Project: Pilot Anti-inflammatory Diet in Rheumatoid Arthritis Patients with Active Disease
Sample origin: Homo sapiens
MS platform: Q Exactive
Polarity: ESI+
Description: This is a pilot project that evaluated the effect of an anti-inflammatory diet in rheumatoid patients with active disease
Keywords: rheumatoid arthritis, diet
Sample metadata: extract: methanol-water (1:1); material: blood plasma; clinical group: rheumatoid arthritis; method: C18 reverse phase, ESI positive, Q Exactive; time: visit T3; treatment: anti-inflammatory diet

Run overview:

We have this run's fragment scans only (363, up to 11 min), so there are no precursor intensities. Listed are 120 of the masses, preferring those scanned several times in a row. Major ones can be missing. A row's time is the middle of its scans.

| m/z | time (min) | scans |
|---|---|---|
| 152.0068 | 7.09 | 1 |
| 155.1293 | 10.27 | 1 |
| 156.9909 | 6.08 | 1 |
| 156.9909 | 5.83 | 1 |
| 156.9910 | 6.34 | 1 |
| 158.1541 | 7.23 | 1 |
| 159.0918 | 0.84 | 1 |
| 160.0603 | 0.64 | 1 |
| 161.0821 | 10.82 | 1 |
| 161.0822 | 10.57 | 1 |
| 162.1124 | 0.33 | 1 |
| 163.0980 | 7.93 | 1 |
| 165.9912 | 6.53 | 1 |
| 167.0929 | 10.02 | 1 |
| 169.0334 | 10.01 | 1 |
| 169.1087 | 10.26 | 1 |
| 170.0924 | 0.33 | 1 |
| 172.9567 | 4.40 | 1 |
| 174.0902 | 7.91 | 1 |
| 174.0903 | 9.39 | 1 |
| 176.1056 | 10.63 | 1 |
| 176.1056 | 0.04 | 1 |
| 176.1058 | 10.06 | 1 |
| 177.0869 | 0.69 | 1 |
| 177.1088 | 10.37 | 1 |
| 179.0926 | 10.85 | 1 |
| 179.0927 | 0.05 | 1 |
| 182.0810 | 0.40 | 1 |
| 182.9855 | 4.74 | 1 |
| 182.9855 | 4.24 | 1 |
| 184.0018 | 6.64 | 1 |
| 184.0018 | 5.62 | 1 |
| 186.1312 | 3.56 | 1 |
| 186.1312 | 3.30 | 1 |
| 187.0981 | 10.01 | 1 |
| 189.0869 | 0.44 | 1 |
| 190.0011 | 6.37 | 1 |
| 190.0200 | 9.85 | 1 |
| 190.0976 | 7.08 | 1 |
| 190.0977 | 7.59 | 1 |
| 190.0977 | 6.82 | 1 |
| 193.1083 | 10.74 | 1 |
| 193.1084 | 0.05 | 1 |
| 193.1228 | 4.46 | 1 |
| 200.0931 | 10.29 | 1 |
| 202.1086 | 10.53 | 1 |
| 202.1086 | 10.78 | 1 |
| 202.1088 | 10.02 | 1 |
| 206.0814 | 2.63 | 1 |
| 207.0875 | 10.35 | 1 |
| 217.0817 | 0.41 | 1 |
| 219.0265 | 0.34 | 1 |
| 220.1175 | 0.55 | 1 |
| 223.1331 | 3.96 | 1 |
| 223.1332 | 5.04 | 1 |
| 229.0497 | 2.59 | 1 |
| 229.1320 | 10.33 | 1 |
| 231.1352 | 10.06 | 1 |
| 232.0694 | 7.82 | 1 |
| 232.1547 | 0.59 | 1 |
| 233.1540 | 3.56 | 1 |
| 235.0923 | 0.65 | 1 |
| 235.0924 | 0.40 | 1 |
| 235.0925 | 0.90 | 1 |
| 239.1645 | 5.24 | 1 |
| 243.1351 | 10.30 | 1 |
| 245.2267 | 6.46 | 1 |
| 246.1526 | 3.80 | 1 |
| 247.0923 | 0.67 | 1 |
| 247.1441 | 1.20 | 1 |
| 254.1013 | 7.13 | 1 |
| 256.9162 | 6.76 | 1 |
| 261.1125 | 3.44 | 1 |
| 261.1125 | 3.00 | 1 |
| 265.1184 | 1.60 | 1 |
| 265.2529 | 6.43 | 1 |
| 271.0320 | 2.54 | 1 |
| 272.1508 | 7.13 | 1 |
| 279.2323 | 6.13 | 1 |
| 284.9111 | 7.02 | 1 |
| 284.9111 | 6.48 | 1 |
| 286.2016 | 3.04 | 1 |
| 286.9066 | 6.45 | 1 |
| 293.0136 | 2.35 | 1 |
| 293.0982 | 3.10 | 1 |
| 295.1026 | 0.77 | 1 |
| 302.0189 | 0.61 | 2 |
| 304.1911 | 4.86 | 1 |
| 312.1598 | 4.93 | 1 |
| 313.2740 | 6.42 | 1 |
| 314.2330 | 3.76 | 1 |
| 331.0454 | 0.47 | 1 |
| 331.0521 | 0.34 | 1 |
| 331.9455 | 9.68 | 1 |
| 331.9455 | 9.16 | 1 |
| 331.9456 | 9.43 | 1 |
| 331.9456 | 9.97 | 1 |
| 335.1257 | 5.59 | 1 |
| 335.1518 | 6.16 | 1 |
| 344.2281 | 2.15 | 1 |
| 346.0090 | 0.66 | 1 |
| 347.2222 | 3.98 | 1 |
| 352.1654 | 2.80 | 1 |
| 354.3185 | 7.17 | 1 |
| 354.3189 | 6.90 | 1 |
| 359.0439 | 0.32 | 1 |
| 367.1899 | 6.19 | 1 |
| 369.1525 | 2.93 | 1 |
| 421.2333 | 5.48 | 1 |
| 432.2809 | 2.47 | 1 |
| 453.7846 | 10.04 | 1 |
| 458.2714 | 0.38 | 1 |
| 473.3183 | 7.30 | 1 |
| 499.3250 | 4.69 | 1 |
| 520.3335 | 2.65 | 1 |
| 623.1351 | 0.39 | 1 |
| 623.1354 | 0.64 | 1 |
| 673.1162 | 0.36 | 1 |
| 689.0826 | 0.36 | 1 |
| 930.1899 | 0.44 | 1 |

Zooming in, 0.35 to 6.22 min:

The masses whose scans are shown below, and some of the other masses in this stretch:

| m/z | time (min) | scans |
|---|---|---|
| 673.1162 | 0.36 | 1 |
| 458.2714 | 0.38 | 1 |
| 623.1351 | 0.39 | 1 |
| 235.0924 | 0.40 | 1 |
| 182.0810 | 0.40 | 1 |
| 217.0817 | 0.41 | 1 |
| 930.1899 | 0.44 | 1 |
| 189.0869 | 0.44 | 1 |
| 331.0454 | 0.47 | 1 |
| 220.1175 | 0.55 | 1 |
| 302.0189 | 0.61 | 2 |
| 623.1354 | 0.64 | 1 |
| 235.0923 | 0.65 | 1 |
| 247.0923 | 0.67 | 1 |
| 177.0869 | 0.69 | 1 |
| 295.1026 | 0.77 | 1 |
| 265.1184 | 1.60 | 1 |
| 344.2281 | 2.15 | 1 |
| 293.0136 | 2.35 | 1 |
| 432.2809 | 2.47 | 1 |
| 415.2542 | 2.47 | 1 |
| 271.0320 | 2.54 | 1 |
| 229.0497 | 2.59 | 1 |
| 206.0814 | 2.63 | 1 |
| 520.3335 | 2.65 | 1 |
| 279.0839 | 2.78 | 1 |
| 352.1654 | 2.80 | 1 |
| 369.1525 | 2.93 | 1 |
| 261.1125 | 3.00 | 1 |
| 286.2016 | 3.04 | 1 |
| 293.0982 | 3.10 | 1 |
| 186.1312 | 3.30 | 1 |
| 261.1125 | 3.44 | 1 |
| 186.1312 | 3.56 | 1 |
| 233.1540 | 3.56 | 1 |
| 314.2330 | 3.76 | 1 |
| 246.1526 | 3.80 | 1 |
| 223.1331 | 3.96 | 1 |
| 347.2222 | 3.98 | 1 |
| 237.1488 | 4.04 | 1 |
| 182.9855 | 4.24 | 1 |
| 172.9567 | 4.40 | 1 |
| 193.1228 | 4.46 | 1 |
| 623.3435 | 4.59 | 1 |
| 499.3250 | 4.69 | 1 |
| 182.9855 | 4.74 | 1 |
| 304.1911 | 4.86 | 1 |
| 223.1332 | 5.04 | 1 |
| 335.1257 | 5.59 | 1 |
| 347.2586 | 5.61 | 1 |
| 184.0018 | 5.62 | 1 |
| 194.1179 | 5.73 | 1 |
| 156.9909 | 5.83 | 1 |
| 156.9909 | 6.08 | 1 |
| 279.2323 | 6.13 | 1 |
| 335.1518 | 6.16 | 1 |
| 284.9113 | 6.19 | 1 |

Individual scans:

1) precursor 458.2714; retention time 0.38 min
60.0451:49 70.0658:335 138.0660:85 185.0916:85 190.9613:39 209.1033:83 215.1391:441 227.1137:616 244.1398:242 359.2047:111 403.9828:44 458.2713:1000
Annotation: Ion C19H36N7O6+, likely [M+H]+ of C19H35N7O6; structure open.
Structure candidates for C19H35N7O6 [M+H]+, most likely first:
- CC(C)C(NC(=O)C1CCCN1C(=O)C(CCCNC(=N)N)NC(=O)C(N)CO)C(=O)O (in silico) 0.20
- none of these 0.80
Annotated peaks:
- 60.0451 C2H6NO+
- 70.0658 C4H8N+
- 138.0660 C6H8N3O+
- 185.0916 C8H13N2O3+
- 209.1033 C9H13N4O2+
- 215.1391 C10H19N2O3+
- 227.1137 C9H15N4O3+
- 244.1398 C9H18N5O3+
- 359.2047 C14H27N6O5+ loss of C5H9NO
- 458.2713 C19H36N7O6+ (precursor)

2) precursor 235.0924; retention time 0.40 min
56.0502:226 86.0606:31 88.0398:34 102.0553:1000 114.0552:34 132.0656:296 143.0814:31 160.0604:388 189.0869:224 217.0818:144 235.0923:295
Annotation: [M+H]+ of C8H14N2O6, probably Ethylenediaminetriacetic acid, O=C(O)CNCCN(CC(=O)O)CC(=O)O.
Structure candidates for C8H14N2O6 [M+H]+, most likely first:
- Ethylenediaminetriacetic acid, O=C(O)CNCCN(CC(=O)O)CC(=O)O 0.71
- none of these 0.29
Annotated peaks:
- 56.0502 C3H6N+
- 102.0553 C4H8NO2+
- 132.0656 C5H10NO3+
- 160.0604 C6H10NO4+ loss of C2H5NO2
- 189.0869 C7H13N2O4+ loss of CH2O2
- 217.0818 C8H13N2O5+ loss of H2O
- 235.0923 C8H15N2O6+ (precursor)

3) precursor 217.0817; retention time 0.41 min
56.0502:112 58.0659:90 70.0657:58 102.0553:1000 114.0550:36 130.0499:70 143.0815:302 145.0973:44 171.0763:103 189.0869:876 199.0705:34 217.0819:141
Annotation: Elutes with scan 2, and together they fit one molecule, C8H14N2O6, as [M+H]+ there and [M+H-H2O]+ here. So this ion is probably C8H13N2O5+.
Structure candidates, most likely first:
- 2-[4-(carboxymethyl)-3-oxopiperazin-1-yl]acetic acid, O=C(O)CN1CCN(CC(=O)O)C(=O)C1 as [M+H]+ 0.29
- Ethylenediaminetriacetic acid, O=C(O)CNCCN(CC(=O)O)CC(=O)O as [M+H-H2O]+ 0.18
- none of these 0.53
Annotated peaks:
- 56.0502 C3H6N+
- 58.0659 C3H8N+
- 70.0657 C4H8N+
- 102.0553 C4H8NO2+
- 130.0499 C5H8NO3+ loss of C3H5NO2
- 143.0815 C6H11N2O2+ loss of C2H2O3
- 145.0973 C6H13N2O2+ loss of C2O3
- 171.0763 C7H11N2O3+ loss of CH2O2
- 189.0869 C7H13N2O4+ loss of CO
- 217.0819 C8H13N2O5+ (precursor)

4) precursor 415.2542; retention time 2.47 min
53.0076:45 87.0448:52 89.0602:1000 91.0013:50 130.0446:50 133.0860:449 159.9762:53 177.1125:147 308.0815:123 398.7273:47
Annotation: Best structure, with high confidence: Nonaethylene glycol, OCCOCCOCCOCCOCCOCCOCCOCCOCCO (C18H38O10, [M+H]+).
Structure candidates for C18H38O10 [M+H]+, most likely first:
- Nonaethylene glycol, OCCOCCOCCOCCOCCOCCOCCOCCOCCO 0.90
- none of these 0.10
Annotated peaks:
- 87.0448 C4H7O2+
- 89.0602 C4H9O2+
- 133.0860 C6H13O3+
- 177.1125 C8H17O4+

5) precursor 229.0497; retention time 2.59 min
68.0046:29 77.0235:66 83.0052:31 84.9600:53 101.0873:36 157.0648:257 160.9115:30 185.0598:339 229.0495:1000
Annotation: Ion C13H9O4+, likely [M+H]+ of C13H8O4; structure open.
Structure candidates for C13H8O4 [M+H]+, most likely first:
- Urolithin, O=c1oc2cc(O)ccc2c2ccc(O)cc12 0.46
- 8-methylpyrano[3,2-g]chromene-2,6-dione, Cc1cc(=O)c2cc3ccc(=O)oc3cc2o1 0.04
- 8,9-dihydroxybenzo[c]chromen-6-one, O=c1oc2ccccc2c2cc(O)c(O)cc12 0.04
- none of these 0.46
Annotated peaks:
- 157.0648 C11H9O+ loss of C2O3
- 185.0598 C12H9O2+ loss of CO2
- 229.0495 C13H9O4+ (precursor)

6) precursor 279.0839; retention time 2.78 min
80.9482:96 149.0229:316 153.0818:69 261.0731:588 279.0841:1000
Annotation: Ion formula C12H16NaO6+; adduct and structure open.
Annotated peaks:
- 149.0229 C8H5O3+
- 261.0731 C12H14NaO5+ loss of H2O
- 279.0841 C12H16NaO6+ (precursor)

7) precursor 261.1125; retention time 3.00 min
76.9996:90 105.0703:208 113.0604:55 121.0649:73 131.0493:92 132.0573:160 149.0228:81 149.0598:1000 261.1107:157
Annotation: Ion formula C15H17O4+; adduct and structure open. Class: Prenol lipids.
Annotated peaks:
- 105.0703 C8H9+
- 113.0604 C6H9O2+
- 121.0649 C8H9O+
- 131.0493 C9H7O+
- 132.0573 C9H8O+•
- 149.0228 C8H5O3+
- 149.0598 C9H9O2+
- 261.1107 C15H17O4+ (precursor)

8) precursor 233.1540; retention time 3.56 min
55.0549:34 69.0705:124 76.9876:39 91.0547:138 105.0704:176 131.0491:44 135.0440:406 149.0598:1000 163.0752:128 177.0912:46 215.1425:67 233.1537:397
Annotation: Ion formula C15H21O2+; adduct and structure open.
Annotated peaks:
- 69.0705 C5H9+
- 91.0547 C7H7+
- 105.0704 C8H9+
- 131.0491 C9H7O+
- 135.0440 C8H7O2+ loss of C7H14
- 149.0598 C9H9O2+ loss of C6H12
- 163.0752 C10H11O2+ loss of C5H10
- 177.0912 C11H13O2+ loss of C4H8
- 215.1425 C15H19O+ loss of H2O
- 233.1537 C15H21O2+ (precursor)

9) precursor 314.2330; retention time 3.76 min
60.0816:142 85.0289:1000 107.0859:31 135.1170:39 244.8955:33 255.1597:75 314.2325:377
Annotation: CAR 10:1, C17H31NO4, [M+H]+; acylcarnitine by its class-specific fragments. The chain is known only by its carbons and double bonds.
Annotated peaks:
- 60.0816 C3H10N+
- 85.0289 C4H5O2+
- 255.1597 C14H23O4+ loss of C3H9N
- 314.2325 C17H32NO4+ (precursor)

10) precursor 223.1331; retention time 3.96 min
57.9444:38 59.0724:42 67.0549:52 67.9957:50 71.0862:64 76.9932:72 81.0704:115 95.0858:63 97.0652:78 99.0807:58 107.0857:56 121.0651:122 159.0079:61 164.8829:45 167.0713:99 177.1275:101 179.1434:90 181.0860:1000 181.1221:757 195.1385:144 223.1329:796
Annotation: Ion formula C13H19O3+; adduct and structure open.
Annotated peaks:
- 67.0549 C5H7+
- 71.0862 C5H11+
- 81.0704 C6H9+
- 95.0858 C7H11+
- 97.0652 C6H9O+
- 99.0807 C6H11O+
- 107.0857 C8H11+
- 121.0651 C8H9O+
- 167.0713 C9H11O3+ loss of C4H8
- 177.1275 C12H17O+ loss of CH2O2
- 179.1434 C12H19O+ loss of CO2
- 181.0860 C10H13O3+ loss of C3H6
- 181.1221 C11H17O2+ loss of C2H2O
- 195.1385 C12H19O2+ loss of CO
- 223.1329 C13H19O3+ (precursor)

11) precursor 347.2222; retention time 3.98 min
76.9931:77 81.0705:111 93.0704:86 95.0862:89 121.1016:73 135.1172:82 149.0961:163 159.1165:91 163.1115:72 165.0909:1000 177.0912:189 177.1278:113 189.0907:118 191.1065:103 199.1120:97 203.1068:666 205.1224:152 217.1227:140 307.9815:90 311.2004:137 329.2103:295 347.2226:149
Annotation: Ion C21H31O4+, likely [M+H]+ of C21H30O4; structure open.
Structure candidates for C21H30O4 [M+H]+, most likely first:
- Cc1c(C)c2c(c(C)c1O)C=CC(C)(CCCC(C)CCC(=O)O)O2 (in silico) 0.13
- none of these 0.87
Annotated peaks:
- 81.0705 C6H9+
- 93.0704 C7H9+
- 95.0862 C7H11+
- 121.1016 C9H13+
- 135.1172 C10H15+
- 149.0961 C10H13O+
- 159.1165 C12H15+
- 163.1115 C11H15O+
- 165.0909 C10H13O2+
- 177.0912 C11H13O2+
- 177.1278 C12H17O+
- 189.0907 C12H13O2+
- 191.1065 C12H15O2+
- 199.1120 C14H15O+
- 203.1068 C13H15O2+
- 205.1224 C13H17O2+
- 217.1227 C14H17O2+
- 311.2004 C21H27O2+ loss of 2 H2O
- 347.2226 C21H31O4+ (precursor)

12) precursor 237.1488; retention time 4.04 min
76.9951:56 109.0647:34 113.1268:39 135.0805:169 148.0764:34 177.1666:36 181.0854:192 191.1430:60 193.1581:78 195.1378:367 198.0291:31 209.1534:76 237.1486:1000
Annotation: Ion formula C14H21O3+; adduct and structure open.
Annotated peaks:
- 109.0647 C7H9O+
- 135.0805 C9H11O+
- 181.0854 C10H13O3+ loss of C4H8
- 191.1430 C13H19O+ loss of CH2O2
- 193.1581 C13H21O+ loss of CO2
- 195.1378 C12H19O2+ loss of C2H2O
- 209.1534 C13H21O2+ loss of CO
- 237.1486 C14H21O3+ (precursor)

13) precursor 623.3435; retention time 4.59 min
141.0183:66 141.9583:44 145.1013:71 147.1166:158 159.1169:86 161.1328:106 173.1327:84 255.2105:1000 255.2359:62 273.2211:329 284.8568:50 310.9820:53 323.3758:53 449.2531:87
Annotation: Ion C33H51O11+, likely [M+H]+ of C33H50O11; structure open. Class: Steroids and steroid derivatives.
Structure candidates for C33H50O11 [M+H]+, most likely first:
- CC1C2C(CC3C4CCC5CC(OC6OC(C(=O)O)C(O)C(O)C6O)CCC5(C)C4CCC32C)OC12CCC(C(=O)O)CO2 (in silico) 0.14
- none of these 0.86
Annotated peaks:
- 141.0183 C6H5O4+
- 145.1013 C11H13+
- 147.1166 C11H15+
- 159.1169 C12H15+
- 161.1328 C12H17+
- 173.1327 C13H17+
- 255.2105 C19H27+
- 273.2211 C19H29O+
- 449.2531 C25H37O7+

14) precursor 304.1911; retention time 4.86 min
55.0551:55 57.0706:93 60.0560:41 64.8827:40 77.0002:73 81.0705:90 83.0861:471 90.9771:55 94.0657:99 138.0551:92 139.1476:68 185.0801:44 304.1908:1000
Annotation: Ion formula C18H26NO3+; adduct and structure open.
Annotated peaks:
- 55.0551 C4H7+
- 57.0706 C4H9+
- 81.0705 C6H9+
- 83.0861 C6H11+
- 94.0657 C6H8N+
- 138.0551 C7H8NO2+
- 139.1476 C10H19+
- 304.1908 C18H26NO3+ (precursor)

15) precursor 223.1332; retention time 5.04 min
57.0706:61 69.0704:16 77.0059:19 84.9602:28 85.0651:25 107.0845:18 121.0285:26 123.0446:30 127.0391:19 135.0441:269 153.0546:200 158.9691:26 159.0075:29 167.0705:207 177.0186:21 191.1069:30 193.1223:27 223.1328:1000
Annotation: Ion formula C13H19O3+; adduct and structure open.
Annotated peaks:
- 57.0706 C4H9+
- 69.0704 C5H9+
- 85.0651 C5H9O+
- 121.0285 C7H5O2+
- 123.0446 C7H7O2+
- 127.0391 C6H7O3+ loss of C7H12
- 135.0441 C8H7O2+ loss of C5H12O
- 153.0546 C8H9O3+ loss of C5H10
- 167.0705 C9H11O3+ loss of C4H8
- 191.1069 C12H15O2+ loss of CH4O
- 193.1223 C12H17O2+ loss of CH2O
- 223.1328 C13H19O3+ (precursor)

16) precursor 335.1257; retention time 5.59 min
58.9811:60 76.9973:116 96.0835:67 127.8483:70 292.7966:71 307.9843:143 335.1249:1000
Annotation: Ion formula C19H20NaO4+; adduct and structure open. This ion alone may not settle the call.

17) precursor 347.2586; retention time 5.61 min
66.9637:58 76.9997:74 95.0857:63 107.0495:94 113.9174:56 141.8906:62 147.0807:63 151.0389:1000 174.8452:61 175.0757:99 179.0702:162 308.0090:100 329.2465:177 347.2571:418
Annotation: Ion formula C22H35O3+; adduct and structure open. Class: Benzene and substituted derivatives.
Annotated peaks:
- 95.0857 C7H11+
- 107.0495 C7H7O+
- 147.0807 C10H11O+
- 151.0389 C8H7O3+
- 175.0757 C11H11O2+
- 179.0702 C10H11O3+
- 347.2571 C22H35O3+ (precursor)

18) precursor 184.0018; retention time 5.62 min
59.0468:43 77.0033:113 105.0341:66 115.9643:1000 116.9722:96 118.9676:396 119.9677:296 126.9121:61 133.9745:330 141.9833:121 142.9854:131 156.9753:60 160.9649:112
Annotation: Reads as inorganic or metal-containing ion.

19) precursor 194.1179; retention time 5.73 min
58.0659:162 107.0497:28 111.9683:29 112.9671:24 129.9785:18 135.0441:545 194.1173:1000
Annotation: [M]+ of C11H16NO2; best candidate, uncertain: (4-carboxyphenyl)methyl-trimethylazanium, C[N+](C)(C)Cc1ccc(C(=O)O)cc1.
Structure candidates for C11H16NO2 [M]+, most likely first:
- (4-carboxyphenyl)methyl-trimethylazanium, C[N+](C)(C)Cc1ccc(C(=O)O)cc1 0.58
- (3-carboxyphenyl)methyl-trimethylazanium, C[N+](C)(C)Cc1cccc(C(=O)O)c1 0.06
- none of these 0.36
Annotated peaks:
- 58.0659 C3H8N+
- 107.0497 C7H7O+ loss of C4H9NO
- 135.0441 C8H7O2+ loss of C3H9N
- 194.1173 C11H16NO2+ (precursor)

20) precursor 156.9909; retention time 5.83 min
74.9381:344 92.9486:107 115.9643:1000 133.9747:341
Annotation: Reads as inorganic or metal-containing ion.

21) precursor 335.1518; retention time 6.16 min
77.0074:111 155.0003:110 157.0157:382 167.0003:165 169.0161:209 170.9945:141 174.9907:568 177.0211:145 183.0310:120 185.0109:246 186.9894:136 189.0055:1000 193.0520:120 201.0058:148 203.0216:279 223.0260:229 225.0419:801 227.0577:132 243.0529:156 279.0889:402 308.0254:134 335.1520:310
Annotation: Probably not a sample metabolite as such: nickel adduct ion, NiC16H27N3O+.

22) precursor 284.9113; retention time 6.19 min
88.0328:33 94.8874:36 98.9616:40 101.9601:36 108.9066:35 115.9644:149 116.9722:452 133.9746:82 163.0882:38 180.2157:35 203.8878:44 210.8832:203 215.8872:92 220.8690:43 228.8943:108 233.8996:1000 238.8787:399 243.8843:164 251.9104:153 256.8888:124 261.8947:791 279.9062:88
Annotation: Reads as inorganic or metal-containing ion.

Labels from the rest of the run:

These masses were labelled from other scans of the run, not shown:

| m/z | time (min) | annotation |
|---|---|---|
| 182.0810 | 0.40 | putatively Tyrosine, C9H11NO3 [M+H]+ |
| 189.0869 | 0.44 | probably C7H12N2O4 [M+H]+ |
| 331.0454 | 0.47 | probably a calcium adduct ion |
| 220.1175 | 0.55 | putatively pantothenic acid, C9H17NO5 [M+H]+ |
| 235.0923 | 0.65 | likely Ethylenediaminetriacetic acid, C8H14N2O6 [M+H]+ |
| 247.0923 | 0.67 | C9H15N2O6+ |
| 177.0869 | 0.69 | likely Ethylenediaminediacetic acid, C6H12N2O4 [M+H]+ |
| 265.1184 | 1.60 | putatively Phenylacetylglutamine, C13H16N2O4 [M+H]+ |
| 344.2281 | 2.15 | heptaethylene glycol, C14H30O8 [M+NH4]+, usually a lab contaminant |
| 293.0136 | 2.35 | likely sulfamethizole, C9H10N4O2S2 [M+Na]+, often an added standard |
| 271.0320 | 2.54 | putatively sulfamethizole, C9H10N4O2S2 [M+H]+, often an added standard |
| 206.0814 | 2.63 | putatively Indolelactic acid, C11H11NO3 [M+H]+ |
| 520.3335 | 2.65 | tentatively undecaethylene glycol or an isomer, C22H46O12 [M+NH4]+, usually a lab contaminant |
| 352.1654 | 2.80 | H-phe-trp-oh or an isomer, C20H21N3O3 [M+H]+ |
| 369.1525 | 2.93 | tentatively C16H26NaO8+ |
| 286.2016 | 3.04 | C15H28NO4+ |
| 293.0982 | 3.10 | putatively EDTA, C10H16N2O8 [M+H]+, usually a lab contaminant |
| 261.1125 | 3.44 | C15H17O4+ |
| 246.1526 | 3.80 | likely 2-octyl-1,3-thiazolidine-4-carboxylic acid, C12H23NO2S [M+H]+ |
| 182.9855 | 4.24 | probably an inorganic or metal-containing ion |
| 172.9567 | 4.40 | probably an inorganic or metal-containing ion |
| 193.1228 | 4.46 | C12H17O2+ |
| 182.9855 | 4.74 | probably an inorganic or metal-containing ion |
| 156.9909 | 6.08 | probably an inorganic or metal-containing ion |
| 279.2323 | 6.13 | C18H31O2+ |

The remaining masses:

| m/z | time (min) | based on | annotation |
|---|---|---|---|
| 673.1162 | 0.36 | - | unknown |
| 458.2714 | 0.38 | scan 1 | probably C19H35N7O6 [M+H]+ |
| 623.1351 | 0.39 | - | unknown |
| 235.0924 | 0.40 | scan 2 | likely Ethylenediaminetriacetic acid, C8H14N2O6 [M+H]+ |
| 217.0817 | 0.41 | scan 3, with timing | probably [M+H-H2O]+ of the molecule that gives 235.0924 (likely Ethylenediaminetriacetic acid) |
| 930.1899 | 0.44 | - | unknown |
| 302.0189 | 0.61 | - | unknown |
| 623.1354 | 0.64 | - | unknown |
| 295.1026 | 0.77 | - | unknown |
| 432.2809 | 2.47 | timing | probably [M+NH4]+ of the molecule that gives 415.2542 (Nonaethylene glycol), usually a lab contaminant |
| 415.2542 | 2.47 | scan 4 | Nonaethylene glycol, C18H38O10 [M+H]+, usually a lab contaminant |
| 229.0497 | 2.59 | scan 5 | probably C13H8O4 [M+H]+ |
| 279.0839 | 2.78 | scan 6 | C12H16NaO6+ |
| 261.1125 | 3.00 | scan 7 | C15H17O4+ |
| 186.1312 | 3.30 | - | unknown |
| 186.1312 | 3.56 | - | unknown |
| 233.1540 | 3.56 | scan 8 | C15H21O2+ |
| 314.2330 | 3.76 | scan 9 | CAR 10:1, C17H31NO4 [M+H]+ |
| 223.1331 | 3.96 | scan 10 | C13H19O3+ |
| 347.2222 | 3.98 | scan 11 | probably C21H30O4 [M+H]+ |
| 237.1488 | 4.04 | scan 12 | C14H21O3+ |
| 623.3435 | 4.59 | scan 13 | probably C33H50O11 [M+H]+ |
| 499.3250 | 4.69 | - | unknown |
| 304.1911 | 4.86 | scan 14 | C18H26NO3+ |
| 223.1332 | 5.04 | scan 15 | C13H19O3+ |
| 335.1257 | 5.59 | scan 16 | probably C19H20NaO4+ |
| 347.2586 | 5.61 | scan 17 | C22H35O3+ |
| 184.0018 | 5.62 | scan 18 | probably an inorganic or metal-containing ion |
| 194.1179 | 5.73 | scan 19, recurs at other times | tentatively (4-carboxyphenyl)methyl-trimethylazanium, C11H16NO2 [M]+, usually a lab contaminant (perhaps background, or a peak's tail) |
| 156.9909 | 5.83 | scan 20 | probably an inorganic or metal-containing ion |
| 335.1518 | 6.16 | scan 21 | probably a nickel adduct ion |
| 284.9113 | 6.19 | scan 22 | probably an inorganic or metal-containing ion |

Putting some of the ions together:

- At 0.40 min, 2 masses probably come from one molecule, likely Ethylenediaminetriacetic acid (C8H14N2O6): 235.0924 [M+H]+ and 217.0817 [M+H-H2O]+.
- At 2.47 min, 2 masses probably come from one molecule, Nonaethylene glycol (C18H38O10), usually a lab contaminant: 415.2542 [M+H]+ and 432.2809 [M+NH4]+.